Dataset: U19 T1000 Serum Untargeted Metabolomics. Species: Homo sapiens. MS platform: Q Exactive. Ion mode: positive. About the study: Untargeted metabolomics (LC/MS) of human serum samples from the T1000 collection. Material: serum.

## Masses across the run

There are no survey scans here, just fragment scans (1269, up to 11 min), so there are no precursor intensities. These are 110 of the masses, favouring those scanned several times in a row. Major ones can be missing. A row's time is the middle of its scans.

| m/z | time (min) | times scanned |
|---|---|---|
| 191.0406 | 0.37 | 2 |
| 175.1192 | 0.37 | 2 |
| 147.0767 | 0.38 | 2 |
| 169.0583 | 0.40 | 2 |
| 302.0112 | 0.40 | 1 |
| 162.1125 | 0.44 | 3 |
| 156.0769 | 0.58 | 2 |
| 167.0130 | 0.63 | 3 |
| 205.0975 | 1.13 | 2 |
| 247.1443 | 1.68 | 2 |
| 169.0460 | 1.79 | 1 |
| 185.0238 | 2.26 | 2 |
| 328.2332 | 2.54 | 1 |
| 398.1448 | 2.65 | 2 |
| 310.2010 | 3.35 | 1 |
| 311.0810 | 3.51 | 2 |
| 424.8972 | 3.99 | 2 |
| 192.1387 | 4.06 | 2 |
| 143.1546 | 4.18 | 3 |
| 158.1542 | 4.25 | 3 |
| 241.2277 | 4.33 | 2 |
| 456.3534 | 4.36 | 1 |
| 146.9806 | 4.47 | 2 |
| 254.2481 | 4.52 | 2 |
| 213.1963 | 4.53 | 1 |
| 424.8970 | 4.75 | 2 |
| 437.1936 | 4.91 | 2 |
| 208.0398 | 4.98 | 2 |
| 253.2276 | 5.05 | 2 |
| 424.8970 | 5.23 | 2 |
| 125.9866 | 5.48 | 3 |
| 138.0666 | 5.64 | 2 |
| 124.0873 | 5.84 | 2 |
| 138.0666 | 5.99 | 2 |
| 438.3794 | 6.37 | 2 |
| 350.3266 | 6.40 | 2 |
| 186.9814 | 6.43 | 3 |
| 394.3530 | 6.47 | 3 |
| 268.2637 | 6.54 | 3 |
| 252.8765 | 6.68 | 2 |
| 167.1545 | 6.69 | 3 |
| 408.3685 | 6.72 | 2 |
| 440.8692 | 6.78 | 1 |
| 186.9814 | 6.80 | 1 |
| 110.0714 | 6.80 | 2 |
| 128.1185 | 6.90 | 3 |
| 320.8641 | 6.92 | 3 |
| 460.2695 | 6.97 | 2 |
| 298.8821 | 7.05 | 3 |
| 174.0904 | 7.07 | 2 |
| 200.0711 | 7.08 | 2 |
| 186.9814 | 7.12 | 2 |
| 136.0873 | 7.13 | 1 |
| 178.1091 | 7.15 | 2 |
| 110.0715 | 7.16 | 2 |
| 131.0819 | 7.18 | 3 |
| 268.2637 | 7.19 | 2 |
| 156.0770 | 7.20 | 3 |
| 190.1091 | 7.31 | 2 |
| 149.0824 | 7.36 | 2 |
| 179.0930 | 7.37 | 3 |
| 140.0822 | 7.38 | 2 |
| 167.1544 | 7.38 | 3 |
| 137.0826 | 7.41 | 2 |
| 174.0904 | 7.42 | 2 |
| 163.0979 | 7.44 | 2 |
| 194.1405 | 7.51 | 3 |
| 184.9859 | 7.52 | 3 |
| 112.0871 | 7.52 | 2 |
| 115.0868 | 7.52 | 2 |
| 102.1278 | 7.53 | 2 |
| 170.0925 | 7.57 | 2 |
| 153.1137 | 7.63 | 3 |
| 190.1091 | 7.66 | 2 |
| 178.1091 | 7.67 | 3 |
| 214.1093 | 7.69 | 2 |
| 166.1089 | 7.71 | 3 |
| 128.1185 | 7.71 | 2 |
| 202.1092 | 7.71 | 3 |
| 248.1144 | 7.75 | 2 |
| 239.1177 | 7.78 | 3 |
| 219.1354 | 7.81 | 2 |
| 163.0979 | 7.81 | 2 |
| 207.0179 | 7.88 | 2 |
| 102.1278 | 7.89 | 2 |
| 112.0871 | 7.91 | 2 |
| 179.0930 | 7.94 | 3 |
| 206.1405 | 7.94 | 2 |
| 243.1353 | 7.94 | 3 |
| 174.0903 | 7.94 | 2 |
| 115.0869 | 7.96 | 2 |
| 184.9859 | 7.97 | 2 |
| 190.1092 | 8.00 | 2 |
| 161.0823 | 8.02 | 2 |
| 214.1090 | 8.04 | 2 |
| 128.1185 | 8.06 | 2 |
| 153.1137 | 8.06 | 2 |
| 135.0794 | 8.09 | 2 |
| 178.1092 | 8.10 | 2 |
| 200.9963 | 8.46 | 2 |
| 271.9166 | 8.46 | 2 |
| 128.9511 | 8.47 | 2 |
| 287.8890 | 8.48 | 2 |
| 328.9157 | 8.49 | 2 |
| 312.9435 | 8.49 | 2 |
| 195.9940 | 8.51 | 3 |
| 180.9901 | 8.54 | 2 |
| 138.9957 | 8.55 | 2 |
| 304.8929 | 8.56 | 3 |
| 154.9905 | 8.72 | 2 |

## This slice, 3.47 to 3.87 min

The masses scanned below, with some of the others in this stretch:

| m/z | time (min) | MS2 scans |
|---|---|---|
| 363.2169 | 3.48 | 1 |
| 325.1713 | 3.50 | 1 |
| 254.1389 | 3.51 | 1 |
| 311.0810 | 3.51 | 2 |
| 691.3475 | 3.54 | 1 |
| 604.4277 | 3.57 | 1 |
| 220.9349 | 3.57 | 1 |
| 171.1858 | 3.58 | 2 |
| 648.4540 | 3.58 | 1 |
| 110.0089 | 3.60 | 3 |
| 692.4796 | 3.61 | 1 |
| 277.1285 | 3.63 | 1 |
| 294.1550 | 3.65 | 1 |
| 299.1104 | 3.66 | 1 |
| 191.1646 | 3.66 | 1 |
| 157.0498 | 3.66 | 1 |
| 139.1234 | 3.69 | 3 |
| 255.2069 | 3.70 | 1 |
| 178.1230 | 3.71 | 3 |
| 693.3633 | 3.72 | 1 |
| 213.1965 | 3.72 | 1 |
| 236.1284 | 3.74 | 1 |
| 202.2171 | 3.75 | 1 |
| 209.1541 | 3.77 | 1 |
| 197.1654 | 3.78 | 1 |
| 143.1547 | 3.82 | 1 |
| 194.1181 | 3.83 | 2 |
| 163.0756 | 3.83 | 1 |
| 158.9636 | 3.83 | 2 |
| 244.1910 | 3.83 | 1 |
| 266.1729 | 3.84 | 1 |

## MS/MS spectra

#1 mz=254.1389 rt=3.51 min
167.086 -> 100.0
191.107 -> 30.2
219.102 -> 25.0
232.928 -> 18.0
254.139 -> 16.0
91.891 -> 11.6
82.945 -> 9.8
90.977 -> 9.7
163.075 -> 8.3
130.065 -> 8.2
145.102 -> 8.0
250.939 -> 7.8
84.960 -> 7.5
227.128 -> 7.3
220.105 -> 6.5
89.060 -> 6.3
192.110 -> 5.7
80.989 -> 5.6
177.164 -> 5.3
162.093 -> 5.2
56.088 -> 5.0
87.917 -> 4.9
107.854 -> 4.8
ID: Composition C13H20NO4+; not identified further.

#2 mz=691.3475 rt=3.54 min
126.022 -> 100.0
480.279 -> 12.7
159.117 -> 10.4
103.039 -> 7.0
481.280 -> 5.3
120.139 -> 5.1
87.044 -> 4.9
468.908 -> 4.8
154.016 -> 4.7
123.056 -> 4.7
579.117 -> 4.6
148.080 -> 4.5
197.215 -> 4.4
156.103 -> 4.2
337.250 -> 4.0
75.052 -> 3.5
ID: Low-mass fragments fit 159.117 C12H15+, 103.039 C4H7O3+. No formula scored well. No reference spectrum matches.

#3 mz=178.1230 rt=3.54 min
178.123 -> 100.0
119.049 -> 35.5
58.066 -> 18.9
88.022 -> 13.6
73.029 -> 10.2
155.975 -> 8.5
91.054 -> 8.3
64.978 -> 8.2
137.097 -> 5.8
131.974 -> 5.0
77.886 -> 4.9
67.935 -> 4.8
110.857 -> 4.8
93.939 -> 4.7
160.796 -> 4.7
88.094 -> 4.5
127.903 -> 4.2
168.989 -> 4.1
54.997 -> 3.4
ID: Composition C11H16NO+; not identified further.

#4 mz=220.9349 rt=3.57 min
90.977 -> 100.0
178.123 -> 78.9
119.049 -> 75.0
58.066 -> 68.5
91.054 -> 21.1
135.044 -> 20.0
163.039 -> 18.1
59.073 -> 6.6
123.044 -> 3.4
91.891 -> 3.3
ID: No formula scored well. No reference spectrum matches.

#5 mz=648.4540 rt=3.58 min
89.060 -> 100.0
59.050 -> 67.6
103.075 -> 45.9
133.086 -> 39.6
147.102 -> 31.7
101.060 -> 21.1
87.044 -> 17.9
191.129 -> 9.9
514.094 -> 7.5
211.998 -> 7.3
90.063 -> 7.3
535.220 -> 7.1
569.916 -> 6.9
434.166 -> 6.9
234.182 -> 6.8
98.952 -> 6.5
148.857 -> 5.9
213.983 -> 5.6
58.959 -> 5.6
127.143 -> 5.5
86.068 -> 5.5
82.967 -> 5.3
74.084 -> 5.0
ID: Likely formula C30H62O13 ([M+NH4]+, ion C30H66NO13+). Estimated probability 0.83.
Peak assignments:
- m/z 59.050 C3H7O+
- m/z 87.044 C4H7O2+
- m/z 89.060 C4H9O2+
- m/z 101.060 C5H9O2+
- m/z 103.075 C5H11O2+
- m/z 133.086 C6H13O3+
- m/z 147.102 C7H15O3+
- m/z 191.129 C9H19O4+

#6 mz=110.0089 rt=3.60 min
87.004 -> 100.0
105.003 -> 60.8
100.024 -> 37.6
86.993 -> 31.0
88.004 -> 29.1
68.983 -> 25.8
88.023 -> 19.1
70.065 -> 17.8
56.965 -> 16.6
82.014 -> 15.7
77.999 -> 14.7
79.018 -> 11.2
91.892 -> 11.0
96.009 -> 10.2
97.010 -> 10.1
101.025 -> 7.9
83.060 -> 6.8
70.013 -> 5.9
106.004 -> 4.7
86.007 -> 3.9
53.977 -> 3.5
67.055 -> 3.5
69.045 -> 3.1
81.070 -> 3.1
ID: Likely magnesium adduct ion: MgC3H4NO2+. Estimated probability 0.94.

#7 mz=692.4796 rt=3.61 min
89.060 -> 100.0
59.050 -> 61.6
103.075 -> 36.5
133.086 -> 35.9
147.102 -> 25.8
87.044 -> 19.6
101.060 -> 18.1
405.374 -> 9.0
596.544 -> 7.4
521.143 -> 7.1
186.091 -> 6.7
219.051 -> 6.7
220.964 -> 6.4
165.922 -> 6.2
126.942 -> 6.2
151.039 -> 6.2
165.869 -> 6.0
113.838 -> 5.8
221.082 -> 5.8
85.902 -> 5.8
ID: Likely formula C32H66O14 ([M+NH4]+, ion C32H70NO14+). Estimated probability 0.71. Likely class: Organooxygen compounds.
Peak assignments:
- m/z 59.050 C3H7O+
- m/z 87.044 C4H7O2+
- m/z 89.060 C4H9O2+
- m/z 101.060 C5H9O2+
- m/z 103.075 C5H11O2+
- m/z 133.086 C6H13O3+
- m/z 147.102 C7H15O3+
- m/z 151.039 C8H7O3+
- m/z 219.051 C8H11O7+
- m/z 221.082 C12H13O4+

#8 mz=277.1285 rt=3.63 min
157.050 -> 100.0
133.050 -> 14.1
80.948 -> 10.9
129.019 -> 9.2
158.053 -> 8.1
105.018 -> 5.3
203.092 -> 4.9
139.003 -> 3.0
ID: Putatively Triethyl citrate (C12H20O7, [M+H]+): CCOC(=O)CC(O)(CC(=O)OCC)C(=O)OCC.
Peak assignments:
- m/z 105.018 C3H5O4+
- m/z 129.019 C5H5O4+
- m/z 133.050 C5H9O4+
- m/z 157.050 C7H9O4+
- m/z 203.092 C9H15O5+ (C3H6O2 lost)

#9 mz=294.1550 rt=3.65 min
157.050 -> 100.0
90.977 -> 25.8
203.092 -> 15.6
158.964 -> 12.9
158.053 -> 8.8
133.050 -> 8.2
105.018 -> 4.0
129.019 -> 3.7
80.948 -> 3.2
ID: Elutes with scan 8, and together they fit one molecule, C12H20O7, as [M+H]+ there and [M+NH4]+ here. [M+NH4]+ of C12H20O7, probably Triethyl citrate, CCOC(=O)CC(O)(CC(=O)OCC)C(=O)OCC. Estimated probability 0.89.
Chance of each structure for C12H20O7 [M+NH4]+:
- 0.89 Triethyl citrate, CCOC(=O)CC(O)(CC(=O)OCC)C(=O)OCC
- 0.11 other
Peak assignments:
- m/z 133.050 C5H9O4+
- m/z 157.050 C7H9O4+
- m/z 203.092 C9H15O5+ (C3H9NO2 lost)

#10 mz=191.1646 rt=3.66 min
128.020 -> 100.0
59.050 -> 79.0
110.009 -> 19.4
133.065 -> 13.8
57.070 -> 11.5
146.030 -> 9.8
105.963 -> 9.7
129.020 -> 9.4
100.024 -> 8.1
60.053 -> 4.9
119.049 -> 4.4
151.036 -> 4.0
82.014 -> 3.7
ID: Likely formula C10H22O3 ([M+H]+, ion C10H23O3+). Some main peaks are unassigned, so the spectrum may be mixed.

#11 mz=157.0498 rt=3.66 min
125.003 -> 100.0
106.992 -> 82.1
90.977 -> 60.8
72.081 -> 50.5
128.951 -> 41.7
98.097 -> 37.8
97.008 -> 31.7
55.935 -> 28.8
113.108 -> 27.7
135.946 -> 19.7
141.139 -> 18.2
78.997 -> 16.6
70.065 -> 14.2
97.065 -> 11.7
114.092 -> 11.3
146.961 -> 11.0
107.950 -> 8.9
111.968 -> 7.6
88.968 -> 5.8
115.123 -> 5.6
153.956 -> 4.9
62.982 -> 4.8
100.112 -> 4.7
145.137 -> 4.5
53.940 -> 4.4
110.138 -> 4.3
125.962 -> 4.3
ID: Low-mass fragments fit 97.065 C6H9O+. No formula scored well. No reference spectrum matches.

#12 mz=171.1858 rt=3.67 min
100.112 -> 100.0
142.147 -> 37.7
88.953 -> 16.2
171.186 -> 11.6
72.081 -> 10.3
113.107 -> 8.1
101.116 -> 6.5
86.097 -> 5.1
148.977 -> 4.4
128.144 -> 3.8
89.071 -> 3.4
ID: Likely formula C10H22N2 ([M+H]+, ion C10H23N2+). Estimated probability 0.89.
Chance of each structure for C10H22N2 [M+H]+:
- 0.17 N,N,N',N'-tetraethylethene-1,2-diamine, CCN(C=CN(CC)CC)CC
- 0.83 other
Peak assignments:
- m/z 72.081 C4H10N+ (C6H13N lost)
- m/z 86.097 C5H12N+ (C5H11N lost)
- m/z 100.112 C6H14N+ (C4H9N lost)
- m/z 113.107 C6H13N2+ (C4H10 lost)
- m/z 171.186 C10H23N2+ (precursor)

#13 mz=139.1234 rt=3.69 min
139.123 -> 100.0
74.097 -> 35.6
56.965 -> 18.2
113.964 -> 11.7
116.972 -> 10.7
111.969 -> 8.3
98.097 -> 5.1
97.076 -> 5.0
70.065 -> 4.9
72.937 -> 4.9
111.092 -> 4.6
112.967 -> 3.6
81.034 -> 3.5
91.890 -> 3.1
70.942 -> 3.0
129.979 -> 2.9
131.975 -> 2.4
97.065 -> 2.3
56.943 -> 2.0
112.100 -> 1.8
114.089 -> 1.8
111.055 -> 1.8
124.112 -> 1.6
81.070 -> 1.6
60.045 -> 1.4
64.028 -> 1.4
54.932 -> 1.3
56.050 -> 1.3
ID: Ion formula probably C8H15N2+. This spectrum alone may not be enough to confirm it.

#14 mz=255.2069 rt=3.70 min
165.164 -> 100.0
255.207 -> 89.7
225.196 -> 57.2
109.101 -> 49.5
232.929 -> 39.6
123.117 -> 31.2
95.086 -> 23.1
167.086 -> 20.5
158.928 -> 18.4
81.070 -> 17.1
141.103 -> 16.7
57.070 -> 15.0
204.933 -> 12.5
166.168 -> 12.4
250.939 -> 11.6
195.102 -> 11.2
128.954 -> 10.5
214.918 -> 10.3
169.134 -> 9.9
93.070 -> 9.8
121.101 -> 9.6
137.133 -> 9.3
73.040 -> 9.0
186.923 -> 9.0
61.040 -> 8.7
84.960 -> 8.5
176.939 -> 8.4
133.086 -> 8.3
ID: Ion formula probably C14H27N2O2+. Estimated probability 0.85.
Peak assignments:
- m/z 57.070 C4H9+
- m/z 73.040 C2H5N2O+
- m/z 81.070 C6H9+
- m/z 93.070 C7H9+
- m/z 95.086 C7H11+
- m/z 109.101 C8H13+
- m/z 121.101 C9H13+
- m/z 123.117 C9H15+
- m/z 137.133 C10H17+
- m/z 141.103 C7H13N2O+
- m/z 165.164 C12H21+ (C2H6N2O2 lost)
- m/z 169.134 C9H17N2O+ (C5H10O lost)
- m/z 225.196 C13H25N2O+ (CH2O lost)
- m/z 255.207 C14H27N2O2+ (precursor)

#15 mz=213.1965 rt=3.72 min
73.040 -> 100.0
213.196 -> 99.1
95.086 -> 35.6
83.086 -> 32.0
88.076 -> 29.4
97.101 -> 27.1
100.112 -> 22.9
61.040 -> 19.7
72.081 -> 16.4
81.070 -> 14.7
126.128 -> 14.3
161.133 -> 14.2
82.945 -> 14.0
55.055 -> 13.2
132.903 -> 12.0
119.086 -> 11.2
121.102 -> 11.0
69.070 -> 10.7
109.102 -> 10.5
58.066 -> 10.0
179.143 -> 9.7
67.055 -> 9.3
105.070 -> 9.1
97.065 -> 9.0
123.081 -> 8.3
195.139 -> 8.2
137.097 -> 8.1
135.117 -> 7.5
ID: Likely formula C12H24N2O ([M+H]+, ion C12H25N2O+). Estimated probability 0.84.
Peak assignments:
- m/z 55.055 C4H7+
- m/z 58.066 C3H8N+
- m/z 67.055 C5H7+
- m/z 69.070 C5H9+
- m/z 72.081 C4H10N+
- m/z 73.040 C2H5N2O+
- m/z 81.070 C6H9+
- m/z 83.086 C6H11+
- m/z 88.076 C4H10NO+
- m/z 95.086 C7H11+
- m/z 97.065 C6H9O+
- m/z 97.101 C7H13+
- m/z 100.112 C6H14N+
- m/z 105.070 C8H9+
- m/z 109.102 C8H13+
- m/z 121.102 C9H13+
- m/z 126.128 C8H16N+ (C4H9NO lost)
- m/z 135.117 C10H15+
- m/z 213.196 C12H25N2O+ (precursor)

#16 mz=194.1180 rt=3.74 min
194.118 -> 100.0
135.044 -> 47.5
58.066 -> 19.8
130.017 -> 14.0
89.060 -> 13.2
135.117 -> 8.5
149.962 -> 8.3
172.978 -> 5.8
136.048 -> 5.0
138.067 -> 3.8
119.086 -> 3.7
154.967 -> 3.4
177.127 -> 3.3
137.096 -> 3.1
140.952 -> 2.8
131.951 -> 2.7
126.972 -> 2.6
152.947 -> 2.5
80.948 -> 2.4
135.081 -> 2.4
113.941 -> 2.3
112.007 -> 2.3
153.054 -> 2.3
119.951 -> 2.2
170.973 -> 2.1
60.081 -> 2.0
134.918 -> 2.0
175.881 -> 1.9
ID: Ion formula probably C11H16NO2+. Estimated probability 0.62.
Chance of each structure:
- 0.34 (3-carboxyphenyl)methyl-trimethylazanium, C[N+](C)(C)Cc1cccc(C(=O)O)c1 as [M]+
- 0.12 (4-carboxyphenyl)methyl-trimethylazanium, C[N+](C)(C)Cc1ccc(C(=O)O)cc1 as [M]+
- 0.05 1,3-Benzodioxolylbutanamine, CCC(N)Cc1ccc2c(c1)OCO2 as [M+H]+
- 0.49 other
Peak assignments:
- m/z 58.066 C3H8N+
- m/z 60.081 C3H10N+
- m/z 119.086 C9H11+ (C2H5NO2 lost)
- m/z 135.044 C8H7O2+ (C3H9N lost)
- m/z 135.081 C9H11O+ (C2H5NO lost)
- m/z 135.117 C10H15+ (CHNO2 lost)
- m/z 137.096 C9H13O+ (C2H3NO lost)
- m/z 194.118 C11H16NO2+ (precursor)

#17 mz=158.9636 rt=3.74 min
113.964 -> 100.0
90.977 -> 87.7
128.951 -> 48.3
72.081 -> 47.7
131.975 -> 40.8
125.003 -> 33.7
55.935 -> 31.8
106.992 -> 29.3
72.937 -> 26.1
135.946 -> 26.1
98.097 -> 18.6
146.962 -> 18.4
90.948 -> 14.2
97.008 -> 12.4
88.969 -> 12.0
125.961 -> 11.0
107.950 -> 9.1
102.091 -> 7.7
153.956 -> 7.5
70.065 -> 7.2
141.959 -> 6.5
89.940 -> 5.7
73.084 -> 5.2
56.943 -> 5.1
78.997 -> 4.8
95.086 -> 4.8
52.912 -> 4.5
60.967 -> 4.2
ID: No formula scored well. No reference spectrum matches.

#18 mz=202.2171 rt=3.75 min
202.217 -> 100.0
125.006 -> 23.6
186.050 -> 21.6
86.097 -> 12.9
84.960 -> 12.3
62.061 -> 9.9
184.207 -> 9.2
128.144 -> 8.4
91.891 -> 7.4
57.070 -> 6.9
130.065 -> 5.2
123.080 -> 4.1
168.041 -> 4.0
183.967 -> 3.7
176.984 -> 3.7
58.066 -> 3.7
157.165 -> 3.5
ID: Likely formula C12H27NO ([M+H]+, ion C12H28NO+).

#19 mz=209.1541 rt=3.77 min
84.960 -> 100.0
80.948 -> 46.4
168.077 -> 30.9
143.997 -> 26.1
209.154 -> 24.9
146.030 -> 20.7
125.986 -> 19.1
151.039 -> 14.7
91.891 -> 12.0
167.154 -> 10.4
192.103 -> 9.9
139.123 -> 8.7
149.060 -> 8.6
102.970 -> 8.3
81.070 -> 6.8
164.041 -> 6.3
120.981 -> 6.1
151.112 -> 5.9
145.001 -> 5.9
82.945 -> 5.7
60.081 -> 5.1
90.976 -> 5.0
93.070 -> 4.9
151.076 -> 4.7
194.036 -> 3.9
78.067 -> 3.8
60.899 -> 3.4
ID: Ion formula probably C13H21O2+. This scan alone may not settle the call. Some main peaks are unassigned, so the spectrum may be mixed.

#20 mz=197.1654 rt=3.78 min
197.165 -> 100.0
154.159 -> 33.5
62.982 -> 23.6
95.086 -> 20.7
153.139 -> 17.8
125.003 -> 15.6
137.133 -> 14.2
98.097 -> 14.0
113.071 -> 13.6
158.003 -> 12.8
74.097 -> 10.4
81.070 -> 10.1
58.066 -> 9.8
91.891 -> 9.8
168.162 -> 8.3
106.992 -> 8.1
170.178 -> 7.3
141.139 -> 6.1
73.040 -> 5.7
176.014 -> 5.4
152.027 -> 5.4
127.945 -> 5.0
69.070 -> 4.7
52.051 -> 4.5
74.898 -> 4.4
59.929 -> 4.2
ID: Ion formula probably C11H21N2O+. Estimated probability 0.70.
Chance of each structure for C11H20N2O [M+H]+:
- 0.15 CC(C)=CCCC(C)=CCNC(N)=O (in silico)
- 0.85 other
Peak assignments:
- m/z 58.066 C3H8N+
- m/z 69.070 C5H9+
- m/z 73.040 C2H5N2O+
- m/z 74.097 C4H12N+
- m/z 81.070 C6H9+
- m/z 95.086 C7H11+
- m/z 98.097 C6H12N+ (C5H9NO lost)
- m/z 113.071 C5H9N2O+ (C6H12 lost)
- m/z 137.133 C10H17+ (CH4N2O lost)
- m/z 141.139 C8H17N2+ (C3H4O lost)
- m/z 153.139 C9H17N2+ (C2H4O lost)
- m/z 154.159 C10H20N+ (HNCO lost)
- m/z 197.165 C11H21N2O+ (precursor)

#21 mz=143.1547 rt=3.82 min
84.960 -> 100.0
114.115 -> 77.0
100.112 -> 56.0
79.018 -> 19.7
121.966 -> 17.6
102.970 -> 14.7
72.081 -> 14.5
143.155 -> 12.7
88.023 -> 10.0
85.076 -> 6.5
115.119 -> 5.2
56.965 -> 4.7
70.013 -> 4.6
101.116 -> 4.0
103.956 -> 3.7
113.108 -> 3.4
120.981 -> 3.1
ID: Likely formula C8H18N2 ([M+H]+, ion C8H19N2+).

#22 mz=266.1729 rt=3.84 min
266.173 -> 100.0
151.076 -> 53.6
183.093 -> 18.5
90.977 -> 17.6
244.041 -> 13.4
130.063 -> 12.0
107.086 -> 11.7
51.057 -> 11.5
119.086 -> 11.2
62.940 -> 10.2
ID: Composition C13H25NNaO3+; not identified further. Another ion of the same compound would help confirm this.

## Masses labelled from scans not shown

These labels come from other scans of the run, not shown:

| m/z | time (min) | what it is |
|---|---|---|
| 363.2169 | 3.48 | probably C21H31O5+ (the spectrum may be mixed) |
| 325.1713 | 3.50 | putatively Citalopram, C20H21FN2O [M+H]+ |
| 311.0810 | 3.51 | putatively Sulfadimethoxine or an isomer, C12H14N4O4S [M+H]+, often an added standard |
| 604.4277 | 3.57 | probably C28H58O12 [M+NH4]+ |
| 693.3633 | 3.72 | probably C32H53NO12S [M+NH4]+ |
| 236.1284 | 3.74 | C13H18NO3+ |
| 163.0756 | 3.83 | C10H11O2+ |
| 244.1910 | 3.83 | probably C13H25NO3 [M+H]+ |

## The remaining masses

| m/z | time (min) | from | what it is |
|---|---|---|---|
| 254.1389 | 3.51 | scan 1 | probably C13H20NO4+ |
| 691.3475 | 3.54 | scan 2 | unlabelled |
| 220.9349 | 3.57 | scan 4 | unlabelled |
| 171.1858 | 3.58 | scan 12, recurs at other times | probably C10H22N2 [M+H]+ (perhaps background, or a peak's tail) |
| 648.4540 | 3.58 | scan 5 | probably C30H62O13 [M+NH4]+ |
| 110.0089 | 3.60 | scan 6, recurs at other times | probably a magnesium adduct ion (perhaps background, or a peak's tail) |
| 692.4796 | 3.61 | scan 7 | probably C32H66O14 [M+NH4]+ |
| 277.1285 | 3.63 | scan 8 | putatively Triethyl citrate, C12H20O7 [M+H]+, usually a lab contaminant |
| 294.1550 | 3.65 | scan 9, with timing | probably [M+NH4]+ of the molecule that gives 277.1285 (putatively Triethyl citrate), usually a lab contaminant |
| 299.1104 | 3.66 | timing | probably [M+Na]+ of the molecule that gives 277.1285 (putatively Triethyl citrate), usually a lab contaminant |
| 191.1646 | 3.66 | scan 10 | probably C10H22O3 [M+H]+ (the spectrum may be mixed) |
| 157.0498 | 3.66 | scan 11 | unlabelled |
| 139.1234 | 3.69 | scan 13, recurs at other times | tentatively C8H15N2+ (perhaps background, or a peak's tail) |
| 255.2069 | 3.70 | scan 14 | tentatively C14H27N2O2+ |
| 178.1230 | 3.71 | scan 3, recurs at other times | probably C11H16NO+ (perhaps background, or a peak's tail) |
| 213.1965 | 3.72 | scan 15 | probably C12H24N2O [M+H]+ |
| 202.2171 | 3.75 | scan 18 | probably C12H27NO [M+H]+ |
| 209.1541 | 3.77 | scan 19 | tentatively C13H21O2+ (the spectrum may be mixed) |
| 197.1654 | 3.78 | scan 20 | tentatively C11H21N2O+ |
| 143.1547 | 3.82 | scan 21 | probably C8H18N2 [M+H]+ |
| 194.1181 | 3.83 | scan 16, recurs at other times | tentatively C11H16NO2+ (perhaps background, or a peak's tail) |
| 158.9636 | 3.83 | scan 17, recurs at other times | unlabelled (perhaps background, or a peak's tail) |
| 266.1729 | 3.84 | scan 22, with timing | probably [M+Na]+ of the molecule that gives 244.1910 (C13H25NO3) |

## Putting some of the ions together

- At 3.63 min, 3 masses probably come from one molecule, putatively Triethyl citrate (C12H20O7), usually a lab contaminant: 277.1285 [M+H]+, 299.1104 [M+Na]+ and 294.1550 [M+NH4]+.
- At 3.83 min, 2 masses probably come from one molecule, C13H25NO3: 244.1910 [M+H]+ and 266.1729 [M+Na]+.